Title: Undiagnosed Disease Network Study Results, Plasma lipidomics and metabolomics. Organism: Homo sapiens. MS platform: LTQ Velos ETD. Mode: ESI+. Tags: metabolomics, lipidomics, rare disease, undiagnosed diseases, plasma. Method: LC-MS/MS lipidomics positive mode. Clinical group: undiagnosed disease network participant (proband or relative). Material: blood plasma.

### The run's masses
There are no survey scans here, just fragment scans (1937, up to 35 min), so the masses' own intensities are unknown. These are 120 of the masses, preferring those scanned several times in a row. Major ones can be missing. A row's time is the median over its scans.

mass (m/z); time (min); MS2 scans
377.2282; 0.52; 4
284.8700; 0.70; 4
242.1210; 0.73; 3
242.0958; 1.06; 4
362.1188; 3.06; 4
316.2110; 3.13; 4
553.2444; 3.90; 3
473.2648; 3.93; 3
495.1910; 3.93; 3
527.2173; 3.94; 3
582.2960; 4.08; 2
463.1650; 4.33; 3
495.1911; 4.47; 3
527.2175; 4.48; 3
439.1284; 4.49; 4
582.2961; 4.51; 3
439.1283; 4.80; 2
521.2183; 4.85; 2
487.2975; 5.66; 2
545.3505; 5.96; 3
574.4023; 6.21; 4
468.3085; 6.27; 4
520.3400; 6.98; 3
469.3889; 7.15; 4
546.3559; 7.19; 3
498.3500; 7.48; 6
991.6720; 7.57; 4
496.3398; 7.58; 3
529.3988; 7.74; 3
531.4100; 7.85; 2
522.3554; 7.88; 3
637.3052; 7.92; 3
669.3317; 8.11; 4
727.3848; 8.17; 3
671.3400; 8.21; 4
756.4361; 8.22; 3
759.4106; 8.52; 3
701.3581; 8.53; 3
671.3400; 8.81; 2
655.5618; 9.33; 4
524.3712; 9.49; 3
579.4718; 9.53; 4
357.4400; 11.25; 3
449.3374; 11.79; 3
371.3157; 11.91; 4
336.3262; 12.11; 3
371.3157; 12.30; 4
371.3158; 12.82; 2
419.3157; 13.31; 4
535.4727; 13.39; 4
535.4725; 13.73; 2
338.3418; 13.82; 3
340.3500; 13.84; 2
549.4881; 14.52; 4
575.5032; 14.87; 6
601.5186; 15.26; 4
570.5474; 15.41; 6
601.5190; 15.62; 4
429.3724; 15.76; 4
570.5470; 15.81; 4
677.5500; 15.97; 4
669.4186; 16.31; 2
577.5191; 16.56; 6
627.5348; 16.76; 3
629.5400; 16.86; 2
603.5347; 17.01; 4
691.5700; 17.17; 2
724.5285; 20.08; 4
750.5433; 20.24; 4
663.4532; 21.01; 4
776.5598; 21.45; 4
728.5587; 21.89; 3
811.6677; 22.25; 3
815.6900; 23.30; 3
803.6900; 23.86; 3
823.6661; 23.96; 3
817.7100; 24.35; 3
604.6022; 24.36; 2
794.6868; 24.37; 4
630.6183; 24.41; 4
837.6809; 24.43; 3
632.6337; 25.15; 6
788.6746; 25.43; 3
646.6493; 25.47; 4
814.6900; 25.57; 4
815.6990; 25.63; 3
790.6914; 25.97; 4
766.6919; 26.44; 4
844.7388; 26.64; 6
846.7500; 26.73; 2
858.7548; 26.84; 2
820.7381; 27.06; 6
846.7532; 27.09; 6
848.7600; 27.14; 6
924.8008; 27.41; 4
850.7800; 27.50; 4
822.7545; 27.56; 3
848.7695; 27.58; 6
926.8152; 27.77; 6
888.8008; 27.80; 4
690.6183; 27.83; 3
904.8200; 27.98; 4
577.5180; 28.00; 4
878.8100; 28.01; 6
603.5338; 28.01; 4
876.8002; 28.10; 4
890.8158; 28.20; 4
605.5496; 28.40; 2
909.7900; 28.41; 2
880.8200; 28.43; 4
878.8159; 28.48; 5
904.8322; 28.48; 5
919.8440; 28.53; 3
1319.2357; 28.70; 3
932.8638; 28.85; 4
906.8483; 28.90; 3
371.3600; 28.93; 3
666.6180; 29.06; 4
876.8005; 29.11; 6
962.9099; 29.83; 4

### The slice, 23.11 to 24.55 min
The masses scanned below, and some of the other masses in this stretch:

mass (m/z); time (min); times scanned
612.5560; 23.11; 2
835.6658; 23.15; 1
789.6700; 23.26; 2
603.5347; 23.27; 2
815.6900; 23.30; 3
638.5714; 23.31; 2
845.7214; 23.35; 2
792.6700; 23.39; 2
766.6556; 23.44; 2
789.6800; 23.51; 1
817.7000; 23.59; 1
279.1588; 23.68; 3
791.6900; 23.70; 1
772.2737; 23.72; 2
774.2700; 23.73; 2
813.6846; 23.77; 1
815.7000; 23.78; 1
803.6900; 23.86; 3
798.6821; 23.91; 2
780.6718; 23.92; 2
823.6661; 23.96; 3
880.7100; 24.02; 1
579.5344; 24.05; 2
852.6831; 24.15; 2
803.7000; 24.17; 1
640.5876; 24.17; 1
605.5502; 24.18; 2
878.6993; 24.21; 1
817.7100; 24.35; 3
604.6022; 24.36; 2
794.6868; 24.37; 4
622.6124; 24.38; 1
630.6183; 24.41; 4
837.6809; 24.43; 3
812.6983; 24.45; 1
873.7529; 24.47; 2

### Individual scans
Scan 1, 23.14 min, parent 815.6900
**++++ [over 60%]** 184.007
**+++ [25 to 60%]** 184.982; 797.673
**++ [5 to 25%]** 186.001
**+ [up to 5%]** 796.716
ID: A weak lead: SM 42:2;O2, C47H93N2O6P, [M+H]+. What was isolated is the M+2 isotope of that ion. Estimated probability 0.58.

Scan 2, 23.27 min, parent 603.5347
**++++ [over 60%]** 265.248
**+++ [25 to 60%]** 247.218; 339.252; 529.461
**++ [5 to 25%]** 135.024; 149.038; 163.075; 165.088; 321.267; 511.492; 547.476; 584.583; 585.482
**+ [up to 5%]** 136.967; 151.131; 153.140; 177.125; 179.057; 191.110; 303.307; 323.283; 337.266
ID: Tentative composition C39H71O4+. Some main peaks are unassigned, so the spectrum may be mixed.

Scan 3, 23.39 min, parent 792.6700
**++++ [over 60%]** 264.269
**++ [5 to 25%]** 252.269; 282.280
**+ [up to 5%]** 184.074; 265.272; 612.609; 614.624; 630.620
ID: Likely the lipid HexCer 42:2;O2 (C48H91NO8, [M+H-H2O]+). Estimated probability 0.82.
Peak assignments:
  614.624 C42H80NO+
  282.280 C18H36NO+
  264.269 C18H34N+
  252.269 C17H34N+

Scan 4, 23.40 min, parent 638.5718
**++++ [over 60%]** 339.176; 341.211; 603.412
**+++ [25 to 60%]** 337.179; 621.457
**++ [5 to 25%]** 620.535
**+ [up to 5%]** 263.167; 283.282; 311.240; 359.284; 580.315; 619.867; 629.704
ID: Ion formula C39H76NO5+; adduct and structure open. This scan alone may not settle the call.

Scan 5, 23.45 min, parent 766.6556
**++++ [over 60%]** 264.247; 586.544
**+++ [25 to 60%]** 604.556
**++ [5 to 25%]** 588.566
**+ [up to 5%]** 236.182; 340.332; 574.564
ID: Ion formula C46H88NO7+; adduct and structure open. This scan alone may not settle the call.

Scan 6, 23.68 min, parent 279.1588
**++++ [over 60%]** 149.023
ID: C16H23O4+; most likely C16H22O4 as [M+H]+. No structure assigned. Estimated probability 0.79. Class: Benzene and substituted derivatives. This scan alone may not settle the call.
Peak assignments:
  149.023 C8H5O3+
Ranked candidates for C16H22O4 [M+H]+:
  25% Dibutyl phthalate, CCCCOC(=O)c1ccccc1C(=O)OCCCC
  6% Diisobutyl phthalate, CC(C)COC(=O)c1ccccc1C(=O)OCC(C)C
  5% Octyl hydrogen phthalate, CCCCCCCCOC(=O)c1ccccc1C(=O)O
  64% other

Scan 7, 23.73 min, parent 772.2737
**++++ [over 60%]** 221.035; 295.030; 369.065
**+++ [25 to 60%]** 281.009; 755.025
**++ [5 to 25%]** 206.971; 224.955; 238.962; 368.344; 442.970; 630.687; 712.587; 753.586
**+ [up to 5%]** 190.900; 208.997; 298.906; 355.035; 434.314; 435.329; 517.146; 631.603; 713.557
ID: Reads as siloxane background ion. This scan alone may not settle the call. Estimated probability 0.93.

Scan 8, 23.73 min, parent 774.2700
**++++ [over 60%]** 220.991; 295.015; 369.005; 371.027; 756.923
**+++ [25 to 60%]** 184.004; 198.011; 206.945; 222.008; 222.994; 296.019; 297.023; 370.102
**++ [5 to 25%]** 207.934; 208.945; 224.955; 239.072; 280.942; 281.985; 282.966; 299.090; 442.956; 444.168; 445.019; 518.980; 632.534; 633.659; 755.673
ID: Reads as siloxane background ion. This scan alone may not settle the call. Estimated probability 0.93.

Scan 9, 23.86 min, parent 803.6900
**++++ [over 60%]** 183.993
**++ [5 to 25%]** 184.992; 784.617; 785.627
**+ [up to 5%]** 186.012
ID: Tentative composition C46H94N2O6P+. What was isolated is the M+2 isotope of that ion.

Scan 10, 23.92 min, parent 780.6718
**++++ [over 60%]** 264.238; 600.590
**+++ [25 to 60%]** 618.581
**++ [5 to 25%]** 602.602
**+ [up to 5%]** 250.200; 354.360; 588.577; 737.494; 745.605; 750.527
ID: Ion formula C47H90NO7+; adduct and structure open. This scan alone may not settle the call.

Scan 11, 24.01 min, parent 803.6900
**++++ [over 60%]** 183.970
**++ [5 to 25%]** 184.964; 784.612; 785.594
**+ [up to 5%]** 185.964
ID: Tentative composition C46H94N2O6P+. What was isolated is the M+2 isotope of that ion.

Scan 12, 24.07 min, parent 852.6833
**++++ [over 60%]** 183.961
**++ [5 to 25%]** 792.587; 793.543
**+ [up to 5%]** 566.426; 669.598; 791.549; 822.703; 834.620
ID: Tentative composition C50H95NO7P+. This scan alone may not settle the call.

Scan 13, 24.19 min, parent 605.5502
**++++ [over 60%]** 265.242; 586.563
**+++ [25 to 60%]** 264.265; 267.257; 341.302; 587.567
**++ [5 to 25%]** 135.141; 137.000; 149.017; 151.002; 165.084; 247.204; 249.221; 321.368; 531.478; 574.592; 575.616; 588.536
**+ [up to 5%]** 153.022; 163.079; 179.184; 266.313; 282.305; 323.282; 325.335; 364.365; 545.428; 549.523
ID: Tentative composition C39H73O4+. This scan alone may not settle the call. Some main peaks are unassigned, so the spectrum may be mixed.

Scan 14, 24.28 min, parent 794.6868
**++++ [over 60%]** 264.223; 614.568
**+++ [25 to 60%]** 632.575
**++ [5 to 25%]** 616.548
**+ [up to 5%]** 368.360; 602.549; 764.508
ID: Ion formula C48H92NO7+; adduct and structure open. This scan alone may not settle the call.

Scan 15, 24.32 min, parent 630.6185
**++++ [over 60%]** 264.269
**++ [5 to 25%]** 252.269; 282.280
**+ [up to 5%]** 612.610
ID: A weak lead: Cer 42:2;O2, C42H81NO3, [M+H-H2O]+. Estimated probability 0.67.
Peak assignments:
  282.280 C18H36NO+
  264.269 C18H34N+
  252.269 C17H34N+

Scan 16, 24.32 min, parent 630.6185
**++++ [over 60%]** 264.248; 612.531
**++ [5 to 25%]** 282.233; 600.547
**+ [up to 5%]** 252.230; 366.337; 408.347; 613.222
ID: Ion formula C42H80NO2+; adduct and structure open. This scan alone may not settle the call. Some main peaks are unassigned, so the spectrum may be mixed.

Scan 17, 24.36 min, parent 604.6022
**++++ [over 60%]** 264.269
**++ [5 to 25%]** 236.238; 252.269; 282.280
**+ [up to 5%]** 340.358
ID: The fragments point to ceramide: Cer 18:1;O2/22:0, C40H79NO3, [M+H-H2O]+.
Peak assignments:
  282.280 C18H36NO+
  264.269 C18H34N+
  252.269 C17H34N+
  236.238 C16H30N+

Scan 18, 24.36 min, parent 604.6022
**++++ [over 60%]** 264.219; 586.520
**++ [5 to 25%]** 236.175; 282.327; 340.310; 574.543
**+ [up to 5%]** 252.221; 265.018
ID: Tentative composition C40H78NO2+. This scan alone may not settle the call. Some main peaks are unassigned, so the spectrum may be mixed.

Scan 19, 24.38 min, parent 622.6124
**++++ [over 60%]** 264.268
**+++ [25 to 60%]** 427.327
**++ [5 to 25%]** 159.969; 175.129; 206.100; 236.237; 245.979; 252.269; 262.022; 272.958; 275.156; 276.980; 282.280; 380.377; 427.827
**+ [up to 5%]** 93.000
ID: ceramide; Cer 18:1;O2/22:0; C40H79NO3; [M+H]+.
Peak assignments:
  282.280 C18H36NO+
  264.268 C18H34N+
  252.269 C17H34N+
  236.237 C16H30N+

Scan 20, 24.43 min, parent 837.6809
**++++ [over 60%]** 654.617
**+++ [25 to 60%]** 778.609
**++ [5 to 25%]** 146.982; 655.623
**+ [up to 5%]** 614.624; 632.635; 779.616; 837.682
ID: Likely the lipid SM 42:1;O2 (C47H95N2O6P, [M+Na]+). Estimated probability 0.83.
Peak assignments:
  837.682 precursor
  778.609 C44H86NNaO6P+ (C3H9N lost)
  146.982 C2H5NaO4P+

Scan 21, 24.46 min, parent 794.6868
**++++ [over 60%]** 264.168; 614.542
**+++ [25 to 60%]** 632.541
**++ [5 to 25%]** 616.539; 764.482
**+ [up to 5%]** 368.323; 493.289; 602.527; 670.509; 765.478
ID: Ion formula C48H92NO7+; adduct and structure open. This scan alone may not settle the call. Some main peaks are unassigned, so the spectrum may be mixed.

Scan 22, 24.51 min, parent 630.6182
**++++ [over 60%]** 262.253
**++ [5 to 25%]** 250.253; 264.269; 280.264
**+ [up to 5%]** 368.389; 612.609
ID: Ion formula C42H80NO2+; adduct and structure open. Estimated probability 1.00. Class: Fatty Acyls.
Peak assignments:
  280.264 C18H34NO+
  264.269 C18H34N+
  262.253 C18H32N+
  250.253 C17H32N+

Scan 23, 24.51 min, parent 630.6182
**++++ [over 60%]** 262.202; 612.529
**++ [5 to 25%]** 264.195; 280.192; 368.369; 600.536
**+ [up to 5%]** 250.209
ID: Tentative composition C42H80NO2+. This scan alone may not settle the call. Some main peaks are unassigned, so the spectrum may be mixed.

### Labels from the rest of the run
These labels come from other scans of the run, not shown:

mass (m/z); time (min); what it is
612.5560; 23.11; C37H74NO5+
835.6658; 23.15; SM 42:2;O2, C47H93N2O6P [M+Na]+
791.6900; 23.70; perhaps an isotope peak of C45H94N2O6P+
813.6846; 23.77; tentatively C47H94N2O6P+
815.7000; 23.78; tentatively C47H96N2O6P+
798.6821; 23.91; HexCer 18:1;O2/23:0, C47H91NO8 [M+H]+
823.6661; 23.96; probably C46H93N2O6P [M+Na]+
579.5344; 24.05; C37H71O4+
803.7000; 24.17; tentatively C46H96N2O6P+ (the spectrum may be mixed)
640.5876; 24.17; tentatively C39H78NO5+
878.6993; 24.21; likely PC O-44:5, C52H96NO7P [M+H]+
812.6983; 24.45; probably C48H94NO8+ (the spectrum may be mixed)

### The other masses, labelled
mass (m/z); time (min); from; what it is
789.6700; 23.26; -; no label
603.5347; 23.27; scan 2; tentatively C39H71O4+ (the spectrum may be mixed)
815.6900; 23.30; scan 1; perhaps an isotope peak of C47H94N2O6P+
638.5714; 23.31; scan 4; probably C39H76NO5+
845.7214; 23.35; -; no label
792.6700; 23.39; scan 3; likely HexCer 42:2;O2, C48H91NO8 [M+H-H2O]+
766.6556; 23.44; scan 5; probably C46H88NO7+
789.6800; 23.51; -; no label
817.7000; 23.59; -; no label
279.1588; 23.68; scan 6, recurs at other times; probably C16H22O4 [M+H]+ (perhaps background, or a peak's tail)
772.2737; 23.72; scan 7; probably a siloxane background ion
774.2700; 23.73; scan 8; probably a siloxane background ion
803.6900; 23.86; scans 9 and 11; perhaps an isotope peak of C46H94N2O6P+
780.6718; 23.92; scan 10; probably C47H90NO7+
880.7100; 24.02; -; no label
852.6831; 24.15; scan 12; tentatively C50H95NO7P+
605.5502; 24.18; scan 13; tentatively C39H73O4+ (the spectrum may be mixed)
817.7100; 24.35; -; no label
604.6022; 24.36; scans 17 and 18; Cer 18:1;O2/22:0, C40H79NO3 [M+H-H2O]+
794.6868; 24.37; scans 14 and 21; probably C48H92NO7+
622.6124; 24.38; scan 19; Cer 18:1;O2/22:0, C40H79NO3 [M+H]+
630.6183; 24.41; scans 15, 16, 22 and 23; tentatively Cer 42:2;O2, C42H81NO3 [M+H-H2O]+
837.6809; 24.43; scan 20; likely SM 42:1;O2, C47H95N2O6P [M+Na]+
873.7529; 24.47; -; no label